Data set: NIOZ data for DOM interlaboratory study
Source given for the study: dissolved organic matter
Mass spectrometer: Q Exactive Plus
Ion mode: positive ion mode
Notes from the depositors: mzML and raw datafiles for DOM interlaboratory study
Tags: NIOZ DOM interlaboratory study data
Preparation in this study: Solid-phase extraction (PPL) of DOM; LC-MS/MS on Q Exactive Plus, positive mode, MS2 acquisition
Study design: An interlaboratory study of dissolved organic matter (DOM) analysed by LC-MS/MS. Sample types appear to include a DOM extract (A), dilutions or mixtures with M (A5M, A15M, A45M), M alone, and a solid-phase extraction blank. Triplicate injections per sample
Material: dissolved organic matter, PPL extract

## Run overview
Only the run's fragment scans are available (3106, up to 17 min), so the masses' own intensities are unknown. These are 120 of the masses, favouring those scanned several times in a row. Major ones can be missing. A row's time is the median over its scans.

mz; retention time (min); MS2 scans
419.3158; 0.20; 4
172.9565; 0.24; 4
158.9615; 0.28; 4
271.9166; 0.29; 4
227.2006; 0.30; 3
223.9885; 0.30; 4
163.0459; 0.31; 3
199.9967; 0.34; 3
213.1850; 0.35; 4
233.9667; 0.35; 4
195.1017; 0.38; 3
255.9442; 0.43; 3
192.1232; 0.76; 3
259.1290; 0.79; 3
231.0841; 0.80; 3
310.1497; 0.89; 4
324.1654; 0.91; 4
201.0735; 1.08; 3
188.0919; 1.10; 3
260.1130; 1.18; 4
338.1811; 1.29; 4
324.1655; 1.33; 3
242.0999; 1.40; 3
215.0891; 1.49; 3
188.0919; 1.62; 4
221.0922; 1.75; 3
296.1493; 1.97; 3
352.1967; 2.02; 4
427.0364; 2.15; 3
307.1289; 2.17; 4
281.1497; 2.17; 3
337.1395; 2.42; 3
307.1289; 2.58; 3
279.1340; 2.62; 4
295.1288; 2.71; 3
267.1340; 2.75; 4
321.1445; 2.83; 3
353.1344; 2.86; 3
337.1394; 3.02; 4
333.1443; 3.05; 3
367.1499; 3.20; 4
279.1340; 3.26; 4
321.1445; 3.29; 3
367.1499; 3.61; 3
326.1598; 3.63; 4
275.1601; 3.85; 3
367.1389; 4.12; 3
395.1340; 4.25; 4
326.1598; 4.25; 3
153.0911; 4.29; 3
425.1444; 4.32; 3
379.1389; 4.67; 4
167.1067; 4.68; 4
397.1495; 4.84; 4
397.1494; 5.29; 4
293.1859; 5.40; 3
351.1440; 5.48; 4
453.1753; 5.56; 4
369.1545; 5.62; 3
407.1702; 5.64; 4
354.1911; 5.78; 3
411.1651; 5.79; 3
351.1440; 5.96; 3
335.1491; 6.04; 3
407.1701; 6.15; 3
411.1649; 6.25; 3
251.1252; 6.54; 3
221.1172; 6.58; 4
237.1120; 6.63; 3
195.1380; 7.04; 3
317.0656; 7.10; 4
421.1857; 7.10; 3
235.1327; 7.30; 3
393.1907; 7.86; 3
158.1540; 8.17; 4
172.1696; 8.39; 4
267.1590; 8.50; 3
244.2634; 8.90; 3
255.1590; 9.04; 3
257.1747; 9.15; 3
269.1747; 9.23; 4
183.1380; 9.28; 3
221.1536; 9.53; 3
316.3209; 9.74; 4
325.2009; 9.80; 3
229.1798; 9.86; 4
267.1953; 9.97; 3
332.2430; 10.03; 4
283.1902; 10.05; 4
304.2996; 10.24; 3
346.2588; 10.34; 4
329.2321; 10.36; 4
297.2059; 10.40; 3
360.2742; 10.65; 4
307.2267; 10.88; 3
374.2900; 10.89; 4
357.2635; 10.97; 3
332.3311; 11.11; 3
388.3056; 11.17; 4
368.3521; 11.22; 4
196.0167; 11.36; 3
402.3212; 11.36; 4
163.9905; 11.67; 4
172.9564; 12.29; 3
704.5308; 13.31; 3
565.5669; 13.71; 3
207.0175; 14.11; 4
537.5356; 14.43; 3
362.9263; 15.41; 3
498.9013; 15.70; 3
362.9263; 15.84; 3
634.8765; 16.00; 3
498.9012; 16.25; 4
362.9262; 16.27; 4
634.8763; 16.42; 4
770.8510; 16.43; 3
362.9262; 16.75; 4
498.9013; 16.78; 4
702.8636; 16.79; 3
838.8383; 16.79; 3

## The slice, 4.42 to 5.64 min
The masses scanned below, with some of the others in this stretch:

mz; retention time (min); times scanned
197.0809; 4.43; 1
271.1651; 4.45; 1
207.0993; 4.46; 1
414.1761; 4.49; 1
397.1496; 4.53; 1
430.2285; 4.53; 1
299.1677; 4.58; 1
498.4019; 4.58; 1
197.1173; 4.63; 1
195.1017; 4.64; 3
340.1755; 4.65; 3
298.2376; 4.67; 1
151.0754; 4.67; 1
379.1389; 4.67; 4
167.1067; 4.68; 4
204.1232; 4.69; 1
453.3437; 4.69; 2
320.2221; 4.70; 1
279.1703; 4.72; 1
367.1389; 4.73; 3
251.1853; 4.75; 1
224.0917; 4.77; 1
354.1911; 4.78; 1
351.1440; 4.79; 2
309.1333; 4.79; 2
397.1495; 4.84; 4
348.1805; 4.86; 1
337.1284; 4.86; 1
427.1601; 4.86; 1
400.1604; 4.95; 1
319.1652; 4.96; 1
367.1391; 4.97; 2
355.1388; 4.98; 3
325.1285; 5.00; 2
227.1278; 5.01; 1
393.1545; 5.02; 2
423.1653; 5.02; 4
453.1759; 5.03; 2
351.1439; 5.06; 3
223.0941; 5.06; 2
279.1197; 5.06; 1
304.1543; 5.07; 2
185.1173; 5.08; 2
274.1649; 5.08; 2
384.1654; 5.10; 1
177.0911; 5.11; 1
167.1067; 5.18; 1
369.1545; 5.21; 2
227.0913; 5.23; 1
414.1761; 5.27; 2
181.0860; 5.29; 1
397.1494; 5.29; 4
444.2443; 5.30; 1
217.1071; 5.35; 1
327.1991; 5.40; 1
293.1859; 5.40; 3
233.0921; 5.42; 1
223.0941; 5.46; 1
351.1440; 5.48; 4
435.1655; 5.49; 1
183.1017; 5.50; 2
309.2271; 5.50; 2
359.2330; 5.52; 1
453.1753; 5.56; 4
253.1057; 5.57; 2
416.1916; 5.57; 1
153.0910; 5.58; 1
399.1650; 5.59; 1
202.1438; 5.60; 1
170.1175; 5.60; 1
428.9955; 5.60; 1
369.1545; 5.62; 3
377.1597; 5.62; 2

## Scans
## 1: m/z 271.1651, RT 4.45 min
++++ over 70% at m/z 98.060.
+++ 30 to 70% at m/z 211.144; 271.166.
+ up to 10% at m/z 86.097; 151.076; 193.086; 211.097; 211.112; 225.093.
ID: Best ion formula, uncertain: C13H23N2O4+. (p = 0.82). Likely class: Carboxylic acids and derivatives.
Peaks: 86.097: C5H12N+; 98.060: C5H8NO+; 151.076: C9H11O2+; 193.086: C11H13O3+; 211.144: C11H19N2O2+ (C2H4O2 lost); 271.166: precursor

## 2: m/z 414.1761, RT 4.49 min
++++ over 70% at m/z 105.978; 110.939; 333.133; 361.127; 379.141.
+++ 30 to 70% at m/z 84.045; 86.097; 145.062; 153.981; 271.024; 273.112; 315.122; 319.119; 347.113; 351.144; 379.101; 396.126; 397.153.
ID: Best ion formula, uncertain: C19H28NO9+. This ion alone may not settle the call. (p = 0.79).
Peaks: 273.112: C16H17O4+; 319.119: C17H19O6+; 333.133: C18H21O6+; 347.113: C18H19O7+; 351.144: C18H23O7+ (CH5NO2 lost); 379.141: C19H23O8+ (H2O + NH3 lost)

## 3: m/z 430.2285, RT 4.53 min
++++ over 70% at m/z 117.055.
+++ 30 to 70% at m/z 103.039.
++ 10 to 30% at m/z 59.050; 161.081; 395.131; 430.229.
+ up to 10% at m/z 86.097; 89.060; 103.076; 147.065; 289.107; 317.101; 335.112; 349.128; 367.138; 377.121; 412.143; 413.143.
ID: Tentatively COC(=O)COCCOCCOCCOCCOCCOCCOCC(=O)O (C17H32O11, [M+NH4]+). (p = 0.52). Likely class: Carboxylic acids and derivatives.
Structure candidates for C17H32O11 [M+NH4]+, most likely first: COC(=O)COCCOCCOCCOCCOCCOCCOCC(=O)O (52%); none of these (48%)
Peaks: 59.050: C3H7O+; 89.060: C4H9O2+; 103.039: C4H7O3+; 103.076: C5H11O2+; 117.055: C5H9O3+; 147.065: C6H11O4+; 161.081: C7H13O4+; 430.229: precursor

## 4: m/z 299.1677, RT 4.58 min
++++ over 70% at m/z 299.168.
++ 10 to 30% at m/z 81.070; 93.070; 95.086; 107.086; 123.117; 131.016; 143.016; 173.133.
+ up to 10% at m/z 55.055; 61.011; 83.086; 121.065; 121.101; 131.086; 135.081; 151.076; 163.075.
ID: Candidate ion formulas, none certain: C16H27O3S+ 0.86. Under C16H27O3S+: assigned ions: 173.133 C13H17+, 163.075 C10H11O2+, 151.076 C9H11O2+, 143.016 C6H7O2S+, 135.081 C9H11O+, 131.086 C10H11+, 131.016 C5H7O2S+, 123.117 C9H15+, 121.101 C9H13+, 121.065 C8H9O+, 107.086 C8H11+, 95.086 C7H11+, 93.070 C7H9+, 83.086 C6H11+, 81.070 C6H9+, 61.011 C2H5S+, 55.055 C4H7+.

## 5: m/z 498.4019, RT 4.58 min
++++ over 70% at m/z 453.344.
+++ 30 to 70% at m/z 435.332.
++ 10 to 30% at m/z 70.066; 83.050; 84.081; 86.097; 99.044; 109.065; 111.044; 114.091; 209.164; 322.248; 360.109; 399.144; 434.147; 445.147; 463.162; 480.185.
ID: Small ions: 114.091 C6H12NO+, 109.065 C7H9O+, 99.044 C5H7O2+, 86.097 C5H12N+, 84.081 C5H10N+, 83.050 C5H7O+, 70.066 C4H8N+.

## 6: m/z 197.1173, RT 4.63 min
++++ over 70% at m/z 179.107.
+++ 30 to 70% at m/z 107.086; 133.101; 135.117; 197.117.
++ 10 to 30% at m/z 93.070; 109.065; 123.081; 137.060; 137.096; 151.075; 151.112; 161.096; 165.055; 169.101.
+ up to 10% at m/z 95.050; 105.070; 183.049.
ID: [M+H]+ of C11H16O3, probably Loliolide, CC1(C)CC(O)CC2(C)OC(=O)C=C12. (p = 0.70). Likely class: Benzofurans.
Structure candidates for C11H16O3 [M+H]+, most likely first: Loliolide, CC1(C)CC(O)CC2(C)OC(=O)C=C12 (70%); none of these (30%)
Peaks: 93.070: C7H9+; 95.050: C6H7O+; 105.070: C8H9+ (C3H8O3 lost); 107.086: C8H11+ (C3H6O3 lost); 109.065: C7H9O+ (C4H8O2 lost); 123.081: C8H11O+ (C3H6O2 lost); 133.101: C10H13+ (CH2O2 + H2O lost); 135.117: C10H15+ (CH2O3 lost); 137.060: C8H9O2+ (C3H8O lost); 137.096: C9H13O+ (C2H4O2 lost); 151.075: C9H11O2+ (C2H6O lost); 151.112: C10H15O+ (CH2O2 lost); 161.096: C11H13O+ (2 H2O lost); 179.107: C11H15O2+ (H2O lost); 197.117: precursor

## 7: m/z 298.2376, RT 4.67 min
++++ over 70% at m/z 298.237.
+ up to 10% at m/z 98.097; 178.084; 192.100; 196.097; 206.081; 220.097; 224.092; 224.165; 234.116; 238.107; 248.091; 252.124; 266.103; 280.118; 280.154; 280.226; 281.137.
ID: Best ion formula, uncertain: C17H32NO3+. This spectrum alone may not be enough to confirm it.

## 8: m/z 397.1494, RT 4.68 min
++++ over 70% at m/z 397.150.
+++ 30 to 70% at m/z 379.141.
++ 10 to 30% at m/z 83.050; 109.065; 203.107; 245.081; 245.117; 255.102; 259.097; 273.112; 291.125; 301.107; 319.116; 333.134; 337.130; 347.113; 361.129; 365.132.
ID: Ion C19H25O9+, likely [M+H]+ of C19H24O9; structure open. (p = 0.84).
Peaks: 83.050: C5H7O+; 109.065: C7H9O+; 203.107: C13H15O2+; 245.081: C14H13O4+; 245.117: C15H17O3+; 255.102: C16H15O3+; 259.097: C15H15O4+; 333.134: C18H21O6+ (CH2O2 + H2O lost); 347.113: C18H19O7+; 361.129: C19H21O7+ (2 H2O lost); 379.141: C19H23O8+ (H2O lost); 397.150: precursor

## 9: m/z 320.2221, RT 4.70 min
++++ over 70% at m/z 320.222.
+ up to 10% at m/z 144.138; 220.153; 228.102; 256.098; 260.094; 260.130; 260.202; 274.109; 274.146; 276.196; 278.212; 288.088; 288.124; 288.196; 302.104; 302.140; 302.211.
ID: Ion C19H30NO3+, likely [M+H]+ of C19H29NO3; structure open.

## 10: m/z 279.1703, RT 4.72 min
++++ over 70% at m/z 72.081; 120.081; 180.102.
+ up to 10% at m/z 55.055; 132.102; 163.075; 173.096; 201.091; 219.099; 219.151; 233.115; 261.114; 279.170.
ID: Tentatively COC(=O)C(Cc1ccccc1)NC(=O)C(N)C(C)C or a related isomer (C15H22N2O3, [M+H]+). (p = 0.58).
Peaks: 55.055: C4H7+; 72.081: C4H10N+; 120.081: C8H10N+; 132.102: C6H14NO2+; 163.075: C10H11O2+; 180.102: C10H14NO2+ (C5H9NO lost); 279.170: precursor

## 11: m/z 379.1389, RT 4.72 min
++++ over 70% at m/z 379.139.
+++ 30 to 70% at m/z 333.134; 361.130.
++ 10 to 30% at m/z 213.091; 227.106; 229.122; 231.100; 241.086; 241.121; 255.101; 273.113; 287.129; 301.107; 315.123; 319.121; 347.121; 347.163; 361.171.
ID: Ion C19H23O8+, likely [M+H]+ of C19H22O8; structure open. (p = 0.87).
Peaks: 213.091: C14H13O2+; 241.086: C15H13O3+; 273.113: C16H17O4+; 287.129: C17H19O4+ (C2H4O4 lost); 301.107: C17H17O5+ (C2H6O3 lost); 315.123: C18H19O5+ (CH2O2 + H2O lost); 333.134: C18H21O6+ (CH2O2 lost); 379.139: precursor

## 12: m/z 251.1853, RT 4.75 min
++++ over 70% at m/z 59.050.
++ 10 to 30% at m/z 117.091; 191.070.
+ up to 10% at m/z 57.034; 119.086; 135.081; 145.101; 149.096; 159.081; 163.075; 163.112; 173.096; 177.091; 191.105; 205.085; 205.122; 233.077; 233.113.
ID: Tentatively Tetrapropylene glycol, CC(O)COC(C)COC(C)COC(C)CO (C12H26O5, [M+H]+). (p = 0.51).
Structure candidates for C12H26O5 [M+H]+, most likely first: Tetrapropylene glycol, CC(O)COC(C)COC(C)COC(C)CO (51%); CC(O)COC(C)COCC(C)OCC(C)O (5%); none of these (44%)
Peaks: 57.034: C3H5O+; 59.050: C3H7O+; 117.091: C6H13O2+; 119.086: C9H11+; 135.081: C9H11O+; 149.096: C10H13O+; 163.112: C11H15O+

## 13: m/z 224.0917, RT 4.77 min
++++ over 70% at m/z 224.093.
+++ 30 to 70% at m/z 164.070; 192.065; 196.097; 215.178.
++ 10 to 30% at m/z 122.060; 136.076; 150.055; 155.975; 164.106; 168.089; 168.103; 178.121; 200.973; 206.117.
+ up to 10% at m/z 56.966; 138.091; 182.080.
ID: Best ion formula, uncertain: C11H14NO4+. This spectrum alone may not be enough to confirm it. (p = 0.82).
Peaks: 122.060: C7H8NO+; 136.076: C8H10NO+ (C3H4O3 lost); 138.091: C8H12NO+ (C3H2O3 lost); 150.055: C8H8NO2+ (C3H6O2 lost); 164.070: C9H10NO2+ (C2H4O2 lost); 168.103: C9H14NO2+ (C2O2 lost); 192.065: C10H10NO3+ (CH4O lost); 196.097: C10H14NO3+ (CO lost); 224.093: precursor

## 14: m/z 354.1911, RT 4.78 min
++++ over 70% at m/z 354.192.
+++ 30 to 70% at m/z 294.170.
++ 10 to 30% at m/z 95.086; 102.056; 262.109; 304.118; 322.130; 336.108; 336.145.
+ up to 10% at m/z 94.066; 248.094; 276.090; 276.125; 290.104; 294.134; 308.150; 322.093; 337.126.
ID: Best ion formula, uncertain: C18H28NO6+. This spectrum alone may not be enough to confirm it.

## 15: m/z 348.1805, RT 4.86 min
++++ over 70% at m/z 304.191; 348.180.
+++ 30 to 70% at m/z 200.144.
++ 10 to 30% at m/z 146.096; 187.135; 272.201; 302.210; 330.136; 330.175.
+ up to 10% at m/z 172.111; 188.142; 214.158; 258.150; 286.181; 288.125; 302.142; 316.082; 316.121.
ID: Best ion formula, uncertain: C19H26NO5+. (p = 0.77).
Peaks: 146.096: C10H12N+; 187.135: C13H17N+•; 200.144: C14H18N+; 258.150: C16H20NO2+ (C3H6O3 lost); 286.181: C18H24NO2+ (CH2O3 lost); 304.191: C18H26NO3+ (CO2 lost); 348.180: precursor

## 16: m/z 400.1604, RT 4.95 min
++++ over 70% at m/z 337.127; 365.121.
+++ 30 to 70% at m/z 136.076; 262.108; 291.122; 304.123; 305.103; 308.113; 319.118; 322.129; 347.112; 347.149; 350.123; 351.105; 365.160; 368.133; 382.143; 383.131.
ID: Best ion formula, uncertain: C18H26NO9+.

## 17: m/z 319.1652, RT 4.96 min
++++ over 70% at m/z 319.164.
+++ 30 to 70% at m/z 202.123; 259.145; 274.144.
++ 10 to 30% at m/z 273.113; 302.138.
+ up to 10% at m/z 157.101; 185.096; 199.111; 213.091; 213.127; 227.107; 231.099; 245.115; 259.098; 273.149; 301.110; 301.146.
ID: Precursor loses CH3NO to 274.144, C2H4O2 to 259.145. Small ions: 157.101 C12H13+.

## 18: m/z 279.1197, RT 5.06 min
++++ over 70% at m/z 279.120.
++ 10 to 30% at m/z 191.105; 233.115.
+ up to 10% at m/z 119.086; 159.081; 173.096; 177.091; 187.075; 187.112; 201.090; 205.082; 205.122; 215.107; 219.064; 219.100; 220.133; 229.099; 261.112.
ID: Ion C13H20NaO5+, likely [M+Na]+ of C13H20O5; structure open. This ion alone may not settle the call. (p = 0.87).
Peaks: 119.086: C9H11+; 159.081: C11H11O+; 173.096: C12H13O+; 177.091: C11H13O2+; 187.075: C12H11O2+; 187.112: C13H15O+; 191.105: C10H16NaO2+ (C3H4O3 lost); 205.122: C11H18NaO2+ (C2H2O3 lost); 219.064: C10H12NaO4+ (C3H8O lost); 219.100: C11H16NaO3+ (C2H4O2 lost); 233.115: C12H18NaO3+ (CH2O2 lost); 279.120: precursor

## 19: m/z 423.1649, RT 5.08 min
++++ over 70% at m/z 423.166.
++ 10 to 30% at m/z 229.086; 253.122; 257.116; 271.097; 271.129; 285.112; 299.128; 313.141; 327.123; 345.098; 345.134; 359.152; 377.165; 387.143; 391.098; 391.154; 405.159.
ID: Ion C21H27O9+, likely [M+H]+ of C21H26O9; structure open.

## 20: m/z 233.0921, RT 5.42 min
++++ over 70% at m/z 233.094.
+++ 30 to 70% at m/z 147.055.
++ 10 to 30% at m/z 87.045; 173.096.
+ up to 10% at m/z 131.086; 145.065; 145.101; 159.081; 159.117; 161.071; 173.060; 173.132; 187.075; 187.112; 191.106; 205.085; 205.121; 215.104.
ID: Ion C12H13N2O3+, likely [M+H]+ of C12H12N2O3; structure open. (p = 0.97).
Peaks: 87.045: C4H7O2+; 131.086: C10H11+; 145.065: C10H9O+ (C2H4N2O2 lost); 145.101: C11H13+ (CN2O3 lost); 147.055: C8H7N2O+ (C4H6O2 lost); 159.081: C11H11O+ (CH2N2O2 lost); 161.071: C9H9N2O+ (C3H4O2 lost); 173.060: C11H9O2+ (CH4N2O lost); 233.094: precursor

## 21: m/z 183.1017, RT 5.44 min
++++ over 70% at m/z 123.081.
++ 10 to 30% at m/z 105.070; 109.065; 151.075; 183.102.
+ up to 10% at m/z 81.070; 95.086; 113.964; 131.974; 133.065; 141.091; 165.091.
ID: Ion formula C10H15O3+; adduct and structure open. (p = 1.00).
Peaks: 95.086: C7H11+ (C3H4O3 lost); 105.070: C8H9+ (C2H6O3 lost); 109.065: C7H9O+ (C3H6O2 lost); 123.081: C8H11O+ (C2H4O2 lost); 133.065: C9H9O+; 151.075: C9H11O2+ (CH4O lost); 165.091: C10H13O2+ (H2O lost); 183.102: precursor

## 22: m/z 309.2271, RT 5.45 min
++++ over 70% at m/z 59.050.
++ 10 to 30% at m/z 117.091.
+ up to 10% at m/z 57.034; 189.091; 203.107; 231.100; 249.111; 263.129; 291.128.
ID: Ion C15H33O6+, likely [M+H]+ of C15H32O6; structure open. (p = 0.94). Likely class: Organooxygen compounds.
Structure candidates for C15H32O6 [M+H]+, most likely first: PPG (5), CC(O)COC(C)COC(C)COC(C)COC(C)CO (28%); CC(O)COCC(C)OC(C)COCC(C)OC(C)CO (8%); CC(O)COC(C)COCC(C)OCC(C)OCC(C)O (4%); OCCCOCCCOCCCOCCCOCCCO (3%); none of these (57%)
Peaks: 57.034: C3H5O+; 59.050: C3H7O+; 117.091: C6H13O2+

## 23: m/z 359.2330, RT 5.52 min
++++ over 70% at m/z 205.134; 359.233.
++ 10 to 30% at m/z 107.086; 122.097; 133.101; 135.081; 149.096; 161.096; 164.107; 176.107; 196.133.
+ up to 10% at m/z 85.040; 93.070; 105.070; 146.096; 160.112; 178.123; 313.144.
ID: Ion formula C21H31N2O3+; adduct and structure open. (p = 0.93).
Peaks: 85.040: C3H5N2O+; 93.070: C7H9+; 105.070: C8H9+; 107.086: C8H11+; 122.097: C8H12N+; 133.101: C10H13+; 135.081: C9H11O+; 146.096: C10H12N+; 149.096: C10H13O+; 160.112: C11H14N+; 161.096: C11H13O+; 164.107: C10H14NO+; 176.107: C11H14NO+; 178.123: C11H16NO+; 196.133: C11H18NO2+; 205.134: C12H17N2O+; 359.233: precursor

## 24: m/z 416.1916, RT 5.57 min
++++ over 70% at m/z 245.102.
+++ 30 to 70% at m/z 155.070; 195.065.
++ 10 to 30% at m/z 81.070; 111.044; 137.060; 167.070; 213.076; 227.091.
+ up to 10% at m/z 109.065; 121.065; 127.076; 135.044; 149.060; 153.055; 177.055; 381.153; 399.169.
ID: Ion C19H30NO9+, likely [M+NH4]+ of C19H26O9; structure open. (p = 0.99).
Peaks: 81.070: C6H9+; 109.065: C7H9O+; 111.044: C6H7O2+; 121.065: C8H9O+; 127.076: C7H11O2+; 135.044: C8H7O2+; 137.060: C8H9O2+; 149.060: C9H9O2+; 153.055: C8H9O3+; 155.070: C8H11O3+; 167.070: C9H11O3+; 177.055: C10H9O3+; 195.065: C10H11O4+; 213.076: C10H13O5+; 227.091: C11H15O5+; 245.102: C11H17O6+

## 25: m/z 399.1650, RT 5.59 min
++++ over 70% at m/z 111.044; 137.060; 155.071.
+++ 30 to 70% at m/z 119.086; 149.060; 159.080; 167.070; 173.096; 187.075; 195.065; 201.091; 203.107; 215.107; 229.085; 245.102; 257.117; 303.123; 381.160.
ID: Elutes with scan 24, and together they fit one molecule, C19H26O9, as [M+NH4]+ there and [M+H]+ here. The ion is then C19H27O9+.
Peaks: 111.044: C6H7O2+; 119.086: C9H11+; 137.060: C8H9O2+; 149.060: C9H9O2+; 155.071: C8H11O3+; 159.080: C11H11O+; 167.070: C9H11O3+; 173.096: C12H13O+; 187.075: C12H11O2+; 195.065: C10H11O4+; 201.091: C13H13O2+; 203.107: C13H15O2+; 215.107: C14H15O2+; 245.102: C11H17O6+; 303.123: C17H19O5+

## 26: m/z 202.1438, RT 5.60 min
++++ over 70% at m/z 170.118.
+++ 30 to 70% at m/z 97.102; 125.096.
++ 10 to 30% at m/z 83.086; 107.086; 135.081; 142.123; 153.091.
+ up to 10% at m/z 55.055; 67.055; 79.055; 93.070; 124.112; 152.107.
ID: Ion formula C10H20NO3+; adduct and structure open. (p = 1.00). Likely class: Fatty Acyls.
Peaks: 55.055: C4H7+; 67.055: C5H7+; 79.055: C6H7+; 83.086: C6H11+; 93.070: C7H9+; 97.102: C7H13+; 107.086: C8H11+; 124.112: C8H14N+ (C2H6O3 lost); 125.096: C8H13O+ (C2H7NO2 lost); 135.081: C9H11O+; 142.123: C8H16NO+ (C2H4O2 lost); 152.107: C9H14NO+; 153.091: C9H13O2+; 170.118: C9H16NO2+ (CH4O lost)

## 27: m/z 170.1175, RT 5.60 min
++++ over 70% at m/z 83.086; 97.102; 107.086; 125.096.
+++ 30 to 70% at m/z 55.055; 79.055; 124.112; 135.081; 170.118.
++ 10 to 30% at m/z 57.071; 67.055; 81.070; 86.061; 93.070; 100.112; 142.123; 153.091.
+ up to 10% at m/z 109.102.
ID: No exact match. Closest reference: Azelaic acid, O=C(O)CCCCCCCC(=O)O ([M+H-H2O]+ 171.1016), shifted by -0.9840 (+HN -O). 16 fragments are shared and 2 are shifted. That gives C9H16NO2+. The link is tentative.
Peaks: 55.055: C4H7+; 67.055: C5H7+; 79.055: C6H7+ (C3H9NO2 lost); 81.070: C6H9+ (C3H7NO2 lost); 83.086: C6H11+ (C3H5NO2 lost); 86.061: C4H8NO+ (C5H8O lost); 93.070: C7H9+ (C2H7NO2 lost); 97.102: C7H13+ (C2H3NO2 lost); 100.112: C6H14N+ (C3H2O2 lost); 107.086: C8H11+ (CH5NO2 lost); 124.112: C8H14N+ (CH2O2 lost); 125.096: C8H13O+ (CH3NO lost); 135.081: C9H11O+ (H2O + NH3 lost); 170.118: precursor

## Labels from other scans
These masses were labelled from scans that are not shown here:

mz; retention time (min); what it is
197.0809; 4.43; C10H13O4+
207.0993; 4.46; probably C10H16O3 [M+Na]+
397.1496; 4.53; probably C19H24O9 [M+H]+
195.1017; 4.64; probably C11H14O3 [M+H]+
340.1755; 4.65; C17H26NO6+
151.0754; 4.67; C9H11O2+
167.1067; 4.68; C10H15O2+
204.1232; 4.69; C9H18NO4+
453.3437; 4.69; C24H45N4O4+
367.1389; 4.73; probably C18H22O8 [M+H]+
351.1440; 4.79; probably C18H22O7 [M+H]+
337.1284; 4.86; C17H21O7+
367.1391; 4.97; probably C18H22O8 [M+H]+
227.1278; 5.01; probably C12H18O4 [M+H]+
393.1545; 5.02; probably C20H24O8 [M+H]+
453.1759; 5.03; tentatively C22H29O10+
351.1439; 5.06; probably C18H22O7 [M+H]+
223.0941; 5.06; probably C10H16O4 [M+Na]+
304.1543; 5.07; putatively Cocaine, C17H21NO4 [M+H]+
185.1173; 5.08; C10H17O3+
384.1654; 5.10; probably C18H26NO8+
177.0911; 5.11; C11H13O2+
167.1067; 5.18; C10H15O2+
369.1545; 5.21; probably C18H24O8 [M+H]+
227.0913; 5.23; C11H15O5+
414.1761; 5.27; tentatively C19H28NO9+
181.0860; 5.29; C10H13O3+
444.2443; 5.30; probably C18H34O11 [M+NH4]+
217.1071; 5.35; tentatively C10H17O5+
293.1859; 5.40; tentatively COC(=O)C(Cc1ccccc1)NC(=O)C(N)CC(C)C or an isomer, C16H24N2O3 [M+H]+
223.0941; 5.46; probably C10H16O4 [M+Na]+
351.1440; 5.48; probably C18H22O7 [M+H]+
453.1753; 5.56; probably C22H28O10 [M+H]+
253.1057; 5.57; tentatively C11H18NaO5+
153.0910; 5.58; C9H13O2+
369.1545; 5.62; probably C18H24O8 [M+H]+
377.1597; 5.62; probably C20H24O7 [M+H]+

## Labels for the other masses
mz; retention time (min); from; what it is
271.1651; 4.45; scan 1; tentatively C13H23N2O4+
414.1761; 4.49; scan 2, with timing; probably [M+NH4]+ of the molecule that gives 397.1496 (C19H24O9)
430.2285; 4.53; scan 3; tentatively COC(=O)COCCOCCOCCOCCOCCOCCOCC(=O)O, C17H32O11 [M+NH4]+, usually a lab contaminant
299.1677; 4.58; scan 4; not assigned
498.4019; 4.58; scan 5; not assigned
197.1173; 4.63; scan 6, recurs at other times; likely Loliolide, C11H16O3 [M+H]+ (perhaps background, or a peak's tail)
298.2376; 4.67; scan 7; tentatively C17H32NO3+
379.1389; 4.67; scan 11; probably C19H22O8 [M+H]+
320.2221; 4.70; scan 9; probably C19H29NO3 [M+H]+
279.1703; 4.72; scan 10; tentatively COC(=O)C(Cc1ccccc1)NC(=O)C(N)C(C)C or an isomer, C15H22N2O3 [M+H]+
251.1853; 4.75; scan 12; tentatively Tetrapropylene glycol, C12H26O5 [M+H]+, usually a lab contaminant
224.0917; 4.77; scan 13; tentatively C11H14NO4+
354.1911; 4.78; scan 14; tentatively C18H28NO6+
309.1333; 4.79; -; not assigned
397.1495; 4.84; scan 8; probably C19H24O9 [M+H]+
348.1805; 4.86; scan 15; tentatively C19H26NO5+
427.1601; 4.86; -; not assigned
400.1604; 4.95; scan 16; tentatively C18H26NO9+
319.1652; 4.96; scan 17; not assigned
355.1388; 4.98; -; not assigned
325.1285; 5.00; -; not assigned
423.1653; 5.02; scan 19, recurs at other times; probably C21H26O9 [M+H]+ (perhaps background, or a peak's tail)
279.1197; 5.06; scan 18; probably C13H20O5 [M+Na]+
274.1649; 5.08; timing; probably [M+NH4]+ of the molecule that gives 279.1197 (C13H20O5)
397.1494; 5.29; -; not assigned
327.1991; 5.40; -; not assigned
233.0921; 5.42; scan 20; probably C12H12N2O3 [M+H]+
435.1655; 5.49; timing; probably [M+H-H2O]+ of the molecule that gives 453.1753 (C22H28O10)
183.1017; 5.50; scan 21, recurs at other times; C10H15O3+ (perhaps background, or a peak's tail)
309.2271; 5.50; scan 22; probably C15H32O6 [M+H]+
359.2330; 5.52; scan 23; C21H31N2O3+
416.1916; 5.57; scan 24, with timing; probably [M+NH4]+ of the molecule that gives 399.1650 (C19H26O9)
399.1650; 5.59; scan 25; probably C19H26O9 [M+H]+
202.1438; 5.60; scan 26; C10H20NO3+
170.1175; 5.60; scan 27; C9H16NO2+
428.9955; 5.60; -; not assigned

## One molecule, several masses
- At 4.53 min, 2 masses probably come from one molecule, C19H24O9: 397.1496 [M+H]+ and 414.1761 [M+NH4]+.
- At 5.06 min, 2 masses probably come from one molecule, C13H20O5: 279.1197 [M+Na]+ and 274.1649 [M+NH4]+.
- At 5.56 min, 2 masses probably come from one molecule, C22H28O10: 453.1753 [M+H]+ and 435.1655 [M+H-H2O]+.
- At 5.59 min, 2 masses probably come from one molecule, C19H26O9: 399.1650 [M+H]+ and 416.1916 [M+NH4]+.